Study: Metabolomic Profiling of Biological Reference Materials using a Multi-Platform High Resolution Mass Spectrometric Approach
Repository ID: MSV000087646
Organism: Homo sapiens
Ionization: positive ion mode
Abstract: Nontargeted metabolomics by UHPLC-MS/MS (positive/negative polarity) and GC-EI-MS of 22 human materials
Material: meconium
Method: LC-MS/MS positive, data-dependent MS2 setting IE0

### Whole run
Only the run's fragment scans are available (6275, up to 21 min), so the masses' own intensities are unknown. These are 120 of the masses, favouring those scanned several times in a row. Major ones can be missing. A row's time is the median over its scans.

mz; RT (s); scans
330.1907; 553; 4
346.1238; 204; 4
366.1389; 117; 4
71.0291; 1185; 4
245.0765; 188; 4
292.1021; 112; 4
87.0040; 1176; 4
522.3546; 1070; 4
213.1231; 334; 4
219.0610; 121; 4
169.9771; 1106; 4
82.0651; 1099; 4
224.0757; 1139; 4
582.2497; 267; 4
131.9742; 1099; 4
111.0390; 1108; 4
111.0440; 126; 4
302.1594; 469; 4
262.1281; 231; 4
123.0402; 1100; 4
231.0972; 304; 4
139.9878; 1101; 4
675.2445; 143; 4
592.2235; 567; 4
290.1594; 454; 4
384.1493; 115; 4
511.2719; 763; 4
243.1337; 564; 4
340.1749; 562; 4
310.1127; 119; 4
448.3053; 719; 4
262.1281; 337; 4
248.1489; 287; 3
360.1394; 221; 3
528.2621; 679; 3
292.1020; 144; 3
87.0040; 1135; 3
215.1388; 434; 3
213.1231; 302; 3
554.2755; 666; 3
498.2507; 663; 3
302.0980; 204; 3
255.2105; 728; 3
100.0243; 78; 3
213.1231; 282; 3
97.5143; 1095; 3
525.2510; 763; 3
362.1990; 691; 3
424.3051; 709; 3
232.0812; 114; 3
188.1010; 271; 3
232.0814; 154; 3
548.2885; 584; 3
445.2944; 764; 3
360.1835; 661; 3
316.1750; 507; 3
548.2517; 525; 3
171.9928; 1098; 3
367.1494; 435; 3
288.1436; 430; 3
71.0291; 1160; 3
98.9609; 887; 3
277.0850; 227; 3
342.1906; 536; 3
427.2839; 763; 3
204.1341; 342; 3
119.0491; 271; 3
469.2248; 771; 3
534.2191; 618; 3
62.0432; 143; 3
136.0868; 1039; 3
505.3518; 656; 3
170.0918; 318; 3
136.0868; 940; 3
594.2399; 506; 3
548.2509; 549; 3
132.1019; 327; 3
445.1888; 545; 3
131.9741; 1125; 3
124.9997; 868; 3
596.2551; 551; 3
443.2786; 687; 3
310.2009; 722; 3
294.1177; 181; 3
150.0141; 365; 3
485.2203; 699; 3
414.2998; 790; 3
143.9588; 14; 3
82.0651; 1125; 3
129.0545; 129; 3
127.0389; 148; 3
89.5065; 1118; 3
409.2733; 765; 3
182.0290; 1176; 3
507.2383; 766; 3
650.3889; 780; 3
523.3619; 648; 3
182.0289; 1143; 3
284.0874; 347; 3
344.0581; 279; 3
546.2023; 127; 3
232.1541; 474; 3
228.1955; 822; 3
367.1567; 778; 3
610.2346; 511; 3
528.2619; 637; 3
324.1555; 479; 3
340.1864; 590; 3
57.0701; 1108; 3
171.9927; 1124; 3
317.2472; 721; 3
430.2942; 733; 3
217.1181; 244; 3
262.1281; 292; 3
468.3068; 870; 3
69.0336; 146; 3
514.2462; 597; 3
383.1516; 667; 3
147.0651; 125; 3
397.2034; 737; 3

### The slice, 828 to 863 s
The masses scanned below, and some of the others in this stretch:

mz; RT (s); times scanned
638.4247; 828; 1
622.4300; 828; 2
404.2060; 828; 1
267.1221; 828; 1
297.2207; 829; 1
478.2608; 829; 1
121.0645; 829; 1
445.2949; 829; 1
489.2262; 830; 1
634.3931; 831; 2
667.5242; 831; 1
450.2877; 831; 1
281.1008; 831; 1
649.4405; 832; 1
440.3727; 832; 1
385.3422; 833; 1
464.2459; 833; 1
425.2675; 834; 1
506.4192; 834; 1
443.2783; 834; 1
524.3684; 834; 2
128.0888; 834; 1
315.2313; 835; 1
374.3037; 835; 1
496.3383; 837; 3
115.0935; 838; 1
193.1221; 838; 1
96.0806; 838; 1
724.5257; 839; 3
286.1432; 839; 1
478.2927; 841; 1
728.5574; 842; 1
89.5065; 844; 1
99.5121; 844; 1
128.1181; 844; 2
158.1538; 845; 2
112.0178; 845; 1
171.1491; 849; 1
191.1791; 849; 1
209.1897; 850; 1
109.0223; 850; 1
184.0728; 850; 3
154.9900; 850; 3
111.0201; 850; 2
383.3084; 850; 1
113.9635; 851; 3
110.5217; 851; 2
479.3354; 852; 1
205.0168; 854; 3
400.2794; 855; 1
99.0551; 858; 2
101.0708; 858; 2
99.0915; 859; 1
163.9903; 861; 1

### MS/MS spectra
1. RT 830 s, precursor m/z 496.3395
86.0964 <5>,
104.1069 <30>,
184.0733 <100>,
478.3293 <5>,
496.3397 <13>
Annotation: [M+H]+ of LPC 16:0, C24H50NO7P (rule-based lipid annotation).
Peaks:
- 496.3397 C24H51NO7P+ precursor
- 478.3293 C24H49NO6P+ (H2O lost)
- 184.0733 C5H15NO4P+
- 104.1069 C5H14NO+
- 86.0964 C5H12N+

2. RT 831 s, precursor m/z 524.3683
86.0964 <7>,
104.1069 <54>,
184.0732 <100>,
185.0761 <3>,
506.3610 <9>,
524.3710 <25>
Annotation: Fragments are those of a lysophosphatidylcholine. Mass fits LPC 18:0, C26H54NO7P, as [M+H]+.
Peaks:
- 524.3710 C26H55NO7P+ precursor
- 506.3610 C26H53NO6P+ (H2O lost)
- 184.0732 C5H15NO4P+
- 104.1069 C5H14NO+
- 86.0964 C5H12N+

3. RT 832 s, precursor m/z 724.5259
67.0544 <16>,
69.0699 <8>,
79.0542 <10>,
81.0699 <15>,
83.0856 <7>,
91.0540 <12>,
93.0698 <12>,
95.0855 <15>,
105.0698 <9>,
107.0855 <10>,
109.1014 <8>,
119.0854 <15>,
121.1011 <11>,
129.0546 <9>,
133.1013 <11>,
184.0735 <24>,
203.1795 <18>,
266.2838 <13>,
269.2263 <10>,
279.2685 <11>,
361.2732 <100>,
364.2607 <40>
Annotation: Composition C41H75NO7P+; not identified further.
Peaks:
- 364.2607 C18H39NO4P+
- 361.2732 C23H37O3+
- 279.2685 C19H35O+
- 269.2263 C20H29+
- 266.2838 C18H36N+
- 203.1795 C15H23+
- 184.0735 C5H15NO4P+
- 133.1013 C10H13+
- 129.0546 C6H9O3+
- 121.1011 C9H13+
- 119.0854 C9H11+
- 109.1014 C8H13+
- 107.0855 C8H11+
- 105.0698 C8H9+
- 95.0855 C7H11+
- 93.0698 C7H9+
- 91.0540 C7H7+
- 83.0856 C6H11+
- 81.0699 C6H9+
- 79.0542 C6H7+
- 69.0699 C5H9+
- 67.0544 C5H7+

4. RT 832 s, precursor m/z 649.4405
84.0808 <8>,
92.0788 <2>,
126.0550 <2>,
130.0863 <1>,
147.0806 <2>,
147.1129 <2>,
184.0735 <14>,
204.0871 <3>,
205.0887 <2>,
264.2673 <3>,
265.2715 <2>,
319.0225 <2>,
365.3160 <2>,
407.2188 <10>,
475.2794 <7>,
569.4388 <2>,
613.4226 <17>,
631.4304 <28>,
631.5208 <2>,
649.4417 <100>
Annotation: Losses from the precursor: H2O to 631.4304. Ranked ion formulas (unconfirmed): C36H61N2O8+, score 0.69. Top candidate: [M+H]+ of C36H60N2O8. Assuming C36H61N2O8+: assigned ions: 631.4304 C36H59N2O7+, 613.4226 C36H57N2O6+, 475.2794 C26H39N2O6+, 407.2188 C21H31N2O6+, 365.3160 C22H41N2O2+, 204.0871 C8H14NO5+, 147.1129 C6H15N2O2+, 147.0806 C10H11O+, 130.0863 C6H12NO2+, 126.0550 C6H8NO2+, 84.0808 C5H10N+. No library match.

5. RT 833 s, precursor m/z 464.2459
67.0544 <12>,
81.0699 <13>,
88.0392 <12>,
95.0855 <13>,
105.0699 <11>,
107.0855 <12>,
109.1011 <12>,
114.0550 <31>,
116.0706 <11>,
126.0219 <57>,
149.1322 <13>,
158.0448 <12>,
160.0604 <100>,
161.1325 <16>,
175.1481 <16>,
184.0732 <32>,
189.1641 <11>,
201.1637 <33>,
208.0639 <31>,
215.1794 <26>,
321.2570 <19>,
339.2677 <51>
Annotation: Ranked ion formulas (unconfirmed): C25H38NO5S+, score 0.83. Assuming C25H38NO5S+: assigned product ions: 339.2677 C24H35O+, 321.2570 C24H33+, 215.1794 C16H23+, 208.0639 C7H14NO4S+, 201.1637 C15H21+, 189.1641 C14H21+, 175.1481 C13H19+, 161.1325 C12H17+, 160.0604 C6H10NO4+, 158.0448 C6H8NO4+, 149.1322 C11H17+, 126.0219 C2H8NO3S+, 116.0706 C5H10NO2+, 114.0550 C5H8NO2+, 109.1011 C8H13+, 107.0855 C8H11+, 105.0699 C8H9+, 95.0855 C7H11+, 88.0392 C3H6NO2+, 81.0699 C6H9+, 67.0544 C5H7+. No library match.

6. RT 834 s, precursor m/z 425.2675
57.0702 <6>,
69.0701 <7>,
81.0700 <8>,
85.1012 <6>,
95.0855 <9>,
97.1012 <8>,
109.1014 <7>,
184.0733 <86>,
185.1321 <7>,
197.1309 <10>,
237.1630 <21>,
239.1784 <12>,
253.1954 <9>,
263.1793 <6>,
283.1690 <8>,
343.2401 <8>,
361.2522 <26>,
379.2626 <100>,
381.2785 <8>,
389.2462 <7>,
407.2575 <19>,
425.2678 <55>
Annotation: Level 4: C27H37O4+.
Peaks:
- 425.2678 C27H37O4+ precursor
- 407.2575 C27H35O3+ (H2O lost)
- 389.2462 C27H33O2+ (2 H2O lost)
- 381.2785 C26H37O2+ (CO2 lost)
- 379.2626 C26H35O2+ (CH2O2 lost)
- 361.2522 C26H33O+ (CH2O2 + H2O lost)
- 283.1690 C19H23O2+
- 263.1793 C20H23+
- 253.1954 C19H25+
- 239.1784 C18H23+
- 237.1630 C18H21+
- 185.1321 C14H17+
- 109.1014 C8H13+
- 97.1012 C7H13+
- 95.0855 C7H11+
- 85.1012 C6H13+
- 81.0700 C6H9+
- 69.0701 C5H9+
- 57.0702 C4H9+

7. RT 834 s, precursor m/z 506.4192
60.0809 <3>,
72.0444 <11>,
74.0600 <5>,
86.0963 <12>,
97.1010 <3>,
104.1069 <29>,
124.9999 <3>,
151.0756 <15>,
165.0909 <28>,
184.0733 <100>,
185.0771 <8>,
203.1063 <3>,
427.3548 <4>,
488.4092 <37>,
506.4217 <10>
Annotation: Losses from the precursor: H2O to 488.4092. Fragments with one fitting formula: 151.0756 C9H11O2+, 104.1069 C5H14NO+, 86.0963 C5H12N+, 72.0444 C3H6NO+. No formula scored well. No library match.

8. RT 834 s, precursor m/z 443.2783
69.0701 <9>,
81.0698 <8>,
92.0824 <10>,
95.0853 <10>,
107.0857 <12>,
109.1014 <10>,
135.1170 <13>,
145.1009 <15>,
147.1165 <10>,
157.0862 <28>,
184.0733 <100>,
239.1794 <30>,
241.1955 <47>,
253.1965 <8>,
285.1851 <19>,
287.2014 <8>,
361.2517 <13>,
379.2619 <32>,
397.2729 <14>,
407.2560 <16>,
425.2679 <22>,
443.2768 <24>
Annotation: Precursor ion composition C27H39O5+; no structure assigned.
Peaks:
- 443.2768 C27H39O5+ precursor
- 425.2679 C27H37O4+ (H2O lost)
- 397.2729 C26H37O3+ (CH2O2 lost)
- 379.2619 C26H35O2+ (CH2O2 + H2O lost)
- 361.2517 C26H33O+
- 287.2014 C19H27O2+
- 285.1851 C19H25O2+
- 241.1955 C18H25+
- 239.1794 C18H23+
- 157.0862 C8H13O3+
- 147.1165 C11H15+
- 145.1009 C11H13+
- 135.1170 C10H15+
- 109.1014 C8H13+
- 107.0857 C8H11+
- 95.0853 C7H11+
- 81.0698 C6H9+
- 69.0701 C5H9+

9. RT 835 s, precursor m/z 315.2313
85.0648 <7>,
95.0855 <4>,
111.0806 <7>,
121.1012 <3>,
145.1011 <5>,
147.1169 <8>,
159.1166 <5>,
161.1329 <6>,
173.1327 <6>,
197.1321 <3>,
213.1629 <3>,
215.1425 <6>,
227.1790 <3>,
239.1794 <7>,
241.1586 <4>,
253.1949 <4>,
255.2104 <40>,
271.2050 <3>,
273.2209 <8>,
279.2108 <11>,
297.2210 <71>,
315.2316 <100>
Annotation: Composition C21H31O2+; not identified further.
Ranked candidates:
- CC(=O)C1CCC2(O)C3CCC4=CC(O)CCC4(C)C3CCC12C as [M+H-H2O]+ 4%
- 16-Dehydropregnenolone, CC(=O)C1=CCC2C3CC=C4CC(O)CCC4(C)C3CCC12C as [M+H]+ 4%
- 7alpha-hydroxypregnenolone, CC(=O)C1CCC2C3C(O)C=C4CC(O)CCC4(C)C3CCC12C as [M+H-H2O]+ 3%
- CC(=O)C1CCC2C3CC(O)C4CC(O)CCC4(C)C3=CCC12C as [M+H-H2O]+ 3%
- other 86%
Peaks:
- 315.2316 C21H31O2+ precursor
- 297.2210 C21H29O+ (H2O lost)
- 279.2108 C21H27+ (2 H2O lost)
- 273.2209 C19H29O+ (C2H2O lost)
- 271.2050 C19H27O+ (C2H4O lost)
- 255.2104 C19H27+ (C2H4O2 lost)
- 253.1949 C19H25+ (C2H6O2 lost)
- 241.1586 C17H21O+ (C4H10O lost)
- 239.1794 C18H23+ (C3H8O2 lost)
- 227.1790 C17H23+ (C4H8O2 lost)
- 215.1425 C15H19O+
- 213.1629 C16H21+
- 197.1321 C15H17+
- 173.1327 C13H17+
- 161.1329 C12H17+
- 159.1166 C12H15+
- 147.1169 C11H15+
- 145.1011 C11H13+
- 121.1012 C9H13+
- 111.0806 C7H11O+
- 95.0855 C7H11+
- 85.0648 C5H9O+

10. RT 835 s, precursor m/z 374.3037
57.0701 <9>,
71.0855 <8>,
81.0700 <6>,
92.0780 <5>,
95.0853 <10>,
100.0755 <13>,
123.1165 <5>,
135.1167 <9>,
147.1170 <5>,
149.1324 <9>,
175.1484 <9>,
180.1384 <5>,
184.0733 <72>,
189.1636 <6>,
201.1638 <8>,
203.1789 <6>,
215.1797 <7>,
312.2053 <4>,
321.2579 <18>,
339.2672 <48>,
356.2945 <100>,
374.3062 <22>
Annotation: Losses from the precursor: H2O to 356.2945, H2O + NH3 to 339.2672. Fragments with one fitting formula: 149.1324 C11H17+, 147.1170 C11H15+, 135.1167 C10H15+, 100.0755 C5H10NO+, 95.0853 C7H11+, 81.0700 C6H9+, 71.0855 C5H11+, 57.0701 C4H9+. No formula scored well. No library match.

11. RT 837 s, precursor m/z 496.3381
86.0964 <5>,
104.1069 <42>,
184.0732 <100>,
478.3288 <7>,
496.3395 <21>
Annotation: lysophosphatidylcholine; LPC 16:0; C24H50NO7P; [M+H]+. The spectrum gives chain length, not branching or attachment site.
Peaks:
- 496.3395 C24H51NO7P+ precursor
- 478.3288 C24H49NO6P+ (H2O lost)
- 184.0732 C5H15NO4P+
- 104.1069 C5H14NO+
- 86.0964 C5H12N+

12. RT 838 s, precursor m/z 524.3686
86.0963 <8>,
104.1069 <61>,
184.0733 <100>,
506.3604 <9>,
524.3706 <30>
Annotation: [M+H]+ of LPC 18:0, C26H54NO7P (rule-based lipid annotation).
Peaks:
- 524.3706 C26H55NO7P+ precursor
- 506.3604 C26H53NO6P+ (H2O lost)
- 184.0733 C5H15NO4P+
- 104.1069 C5H14NO+
- 86.0963 C5H12N+

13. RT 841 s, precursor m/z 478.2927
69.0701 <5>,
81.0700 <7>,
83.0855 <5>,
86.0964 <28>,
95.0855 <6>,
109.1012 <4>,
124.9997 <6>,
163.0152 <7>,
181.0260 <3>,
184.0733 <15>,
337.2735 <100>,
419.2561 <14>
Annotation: Tentative composition C23H45NO7P+. Class: Glycerophospholipids.
Peaks:
- 419.2561 C21H40O6P+ (C2H5NO lost)
- 337.2735 C21H37O3+
- 184.0733 C5H15NO4P+
- 163.0152 C5H8O4P+
- 124.9997 C2H6O4P+
- 109.1012 C8H13+
- 95.0855 C7H11+
- 86.0964 C5H12N+
- 83.0855 C6H11+
- 81.0700 C6H9+
- 69.0701 C5H9+

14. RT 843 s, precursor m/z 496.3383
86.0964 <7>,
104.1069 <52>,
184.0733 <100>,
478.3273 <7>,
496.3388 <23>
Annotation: LPC 16:0, C24H50NO7P, [M+H]+; lysophosphatidylcholine by its class-specific fragments.
Peaks:
- 496.3388 C24H51NO7P+ precursor
- 478.3273 C24H49NO6P+ (H2O lost)
- 184.0733 C5H15NO4P+
- 104.1069 C5H14NO+
- 86.0964 C5H12N+

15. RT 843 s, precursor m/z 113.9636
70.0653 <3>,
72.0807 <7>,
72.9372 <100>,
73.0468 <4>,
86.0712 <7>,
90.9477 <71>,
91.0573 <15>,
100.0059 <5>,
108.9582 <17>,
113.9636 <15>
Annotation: Probably not a sample metabolite as such: iron adduct ion, FeC2H4NO+.

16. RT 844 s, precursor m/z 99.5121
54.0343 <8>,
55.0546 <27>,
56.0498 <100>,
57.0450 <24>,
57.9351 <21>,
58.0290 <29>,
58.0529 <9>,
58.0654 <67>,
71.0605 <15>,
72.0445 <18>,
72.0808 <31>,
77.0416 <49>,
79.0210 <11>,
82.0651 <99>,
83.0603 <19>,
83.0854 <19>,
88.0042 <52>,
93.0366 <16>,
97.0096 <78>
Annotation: No formula scored well. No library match.

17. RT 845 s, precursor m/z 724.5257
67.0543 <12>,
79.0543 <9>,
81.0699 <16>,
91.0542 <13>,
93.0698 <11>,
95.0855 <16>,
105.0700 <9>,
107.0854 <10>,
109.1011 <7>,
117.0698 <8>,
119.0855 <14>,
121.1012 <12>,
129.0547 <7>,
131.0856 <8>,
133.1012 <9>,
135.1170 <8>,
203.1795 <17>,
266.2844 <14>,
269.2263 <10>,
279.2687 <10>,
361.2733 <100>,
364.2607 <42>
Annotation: Composition C41H75NO7P+; not identified further.
Peaks:
- 364.2607 C18H39NO4P+
- 361.2733 C23H37O3+
- 279.2687 C19H35O+
- 269.2263 C20H29+
- 266.2844 C18H36N+
- 203.1795 C15H23+
- 135.1170 C10H15+
- 133.1012 C10H13+
- 131.0856 C10H11+
- 129.0547 C6H9O3+
- 121.1012 C9H13+
- 119.0855 C9H11+
- 117.0698 C9H9+
- 109.1011 C8H13+
- 107.0854 C8H11+
- 105.0700 C8H9+
- 95.0855 C7H11+
- 93.0698 C7H9+
- 91.0542 C7H7+
- 81.0699 C6H9+
- 79.0543 C6H7+
- 67.0543 C5H7+

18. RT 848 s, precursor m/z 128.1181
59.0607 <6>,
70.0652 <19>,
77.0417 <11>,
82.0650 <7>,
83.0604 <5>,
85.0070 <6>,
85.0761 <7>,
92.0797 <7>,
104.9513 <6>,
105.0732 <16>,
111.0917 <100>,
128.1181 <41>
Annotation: Composition C6H14N3+; not identified further.
Peaks:
- 128.1181 C6H14N3+ precursor
- 111.0917 C6H11N2+ (NH3 lost)
- 85.0761 C4H9N2+ (C2H5N lost)
- 83.0604 C4H7N2+ (C2H7N lost)
- 82.0650 C5H8N+ (CH6N2 lost)
- 70.0652 C4H8N+ (C2H6N2 lost)
- 59.0607 C2H7N2+ (C4H7N lost)

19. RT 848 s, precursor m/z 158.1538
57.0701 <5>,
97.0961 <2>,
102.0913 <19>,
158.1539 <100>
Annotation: C9H20NO+; most likely C9H19NO as [M+H]+. No structure assigned.
Ranked candidates for C9H19NO [M+H]+:
- N-tert-butyl-2,2-dimethylpropanamide, CC(C)(C)NC(=O)C(C)(C)C 12%
- N,N-dibutylformamide, CCCCN(C=O)CCCC 5%
- 3-(tert-butylamino)pentan-2-one, CCC(NC(C)(C)C)C(C)=O 4%
- other 79%
Peaks:
- 158.1539 C9H20NO+ precursor
- 102.0913 C5H12NO+ (C4H8 lost)
- 57.0701 C4H9+

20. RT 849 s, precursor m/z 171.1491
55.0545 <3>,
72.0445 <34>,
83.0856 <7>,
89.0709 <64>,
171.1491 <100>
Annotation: C9H19N2O+; most likely C9H18N2O as [M+H]+. No structure assigned.
Ranked candidates for C9H18N2O [M+H]+:
- 3-Cyclohexyl-1,1-dimethylurea, CN(C)C(=O)NC1CCCCC1 28%
- other 72%
Peaks:
- 171.1491 C9H19N2O+ precursor
- 89.0709 C3H9N2O+ (C6H10 lost)
- 83.0856 C6H11+ (C3H8N2O lost)
- 72.0445 C3H6NO+ (C6H13N lost)
- 55.0545 C4H7+

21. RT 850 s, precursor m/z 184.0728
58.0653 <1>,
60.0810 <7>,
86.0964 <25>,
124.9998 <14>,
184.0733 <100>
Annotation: Composition C5H15NO4P+; not identified further.
Peaks:
- 184.0733 C5H15NO4P+ precursor
- 124.9998 C2H6O4P+ (C3H9N lost)
- 86.0964 C5H12N+ (H3PO4 lost)
- 60.0810 C3H10N+

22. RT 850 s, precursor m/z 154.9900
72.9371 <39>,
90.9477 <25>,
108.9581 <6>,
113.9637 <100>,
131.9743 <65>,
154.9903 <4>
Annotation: Reads as inorganic or metal-containing ion.

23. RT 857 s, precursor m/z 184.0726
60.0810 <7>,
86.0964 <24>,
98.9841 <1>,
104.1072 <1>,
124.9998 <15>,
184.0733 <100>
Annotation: Composition C5H15NO4P+; not identified further.
Peaks:
- 184.0733 C5H15NO4P+ precursor
- 124.9998 C2H6O4P+ (C3H9N lost)
- 86.0964 C5H12N+ (H3PO4 lost)
- 60.0810 C3H10N+

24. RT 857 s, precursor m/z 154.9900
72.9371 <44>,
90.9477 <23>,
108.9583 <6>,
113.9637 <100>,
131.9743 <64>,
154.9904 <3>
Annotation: Reads as inorganic or metal-containing ion.

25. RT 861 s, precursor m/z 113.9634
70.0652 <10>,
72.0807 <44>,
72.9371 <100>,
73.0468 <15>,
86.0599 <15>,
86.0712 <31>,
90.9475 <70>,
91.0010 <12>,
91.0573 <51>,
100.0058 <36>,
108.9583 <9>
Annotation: Probably not a sample metabolite as such: iron adduct ion, FeC2H4NO+. This scan alone may not settle the call.

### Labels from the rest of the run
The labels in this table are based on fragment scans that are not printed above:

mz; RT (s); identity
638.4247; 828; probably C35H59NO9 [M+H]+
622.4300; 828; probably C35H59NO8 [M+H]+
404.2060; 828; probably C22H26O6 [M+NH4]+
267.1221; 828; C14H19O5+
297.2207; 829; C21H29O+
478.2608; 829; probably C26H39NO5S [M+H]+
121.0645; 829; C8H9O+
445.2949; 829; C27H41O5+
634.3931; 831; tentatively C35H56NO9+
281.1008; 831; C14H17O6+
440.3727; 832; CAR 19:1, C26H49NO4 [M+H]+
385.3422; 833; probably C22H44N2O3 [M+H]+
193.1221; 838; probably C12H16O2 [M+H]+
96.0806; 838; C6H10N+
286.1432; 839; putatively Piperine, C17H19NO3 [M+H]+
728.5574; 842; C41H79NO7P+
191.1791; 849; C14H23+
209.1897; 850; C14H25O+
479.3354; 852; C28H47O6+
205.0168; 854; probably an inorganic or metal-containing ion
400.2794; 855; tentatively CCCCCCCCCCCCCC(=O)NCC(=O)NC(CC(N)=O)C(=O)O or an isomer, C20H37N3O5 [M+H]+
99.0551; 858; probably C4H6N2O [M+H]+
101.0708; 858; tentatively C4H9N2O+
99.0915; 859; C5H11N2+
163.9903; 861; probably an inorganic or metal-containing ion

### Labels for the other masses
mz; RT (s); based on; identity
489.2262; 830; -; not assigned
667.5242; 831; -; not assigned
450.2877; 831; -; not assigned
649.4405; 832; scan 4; not assigned
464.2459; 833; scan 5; not assigned
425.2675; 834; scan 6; C27H37O4+
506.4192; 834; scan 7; not assigned
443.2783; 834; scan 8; C27H39O5+
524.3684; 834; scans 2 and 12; LPC 18:0, C26H54NO7P [M+H]+
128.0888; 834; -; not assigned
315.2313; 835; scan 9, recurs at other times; C21H31O2+ (perhaps background, or a peak's tail)
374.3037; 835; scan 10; not assigned
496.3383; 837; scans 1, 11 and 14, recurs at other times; LPC 16:0, C24H50NO7P [M+H]+ (perhaps background, or a peak's tail)
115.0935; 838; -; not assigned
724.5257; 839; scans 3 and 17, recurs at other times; C41H75NO7P+ (perhaps background, or a peak's tail)
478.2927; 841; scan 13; tentatively C23H45NO7P+
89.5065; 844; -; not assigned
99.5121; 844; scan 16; not assigned
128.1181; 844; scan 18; C6H14N3+
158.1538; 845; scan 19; probably C9H19NO [M+H]+
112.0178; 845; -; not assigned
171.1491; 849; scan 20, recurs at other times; probably C9H18N2O [M+H]+ (perhaps background, or a peak's tail)
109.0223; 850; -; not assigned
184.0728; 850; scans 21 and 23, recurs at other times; C5H15NO4P+ (perhaps background, or a peak's tail)
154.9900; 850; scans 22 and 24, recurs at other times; probably an inorganic or metal-containing ion (perhaps background, or a peak's tail)
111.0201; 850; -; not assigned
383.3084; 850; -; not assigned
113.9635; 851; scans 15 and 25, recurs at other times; probably an iron adduct ion (perhaps background, or a peak's tail)
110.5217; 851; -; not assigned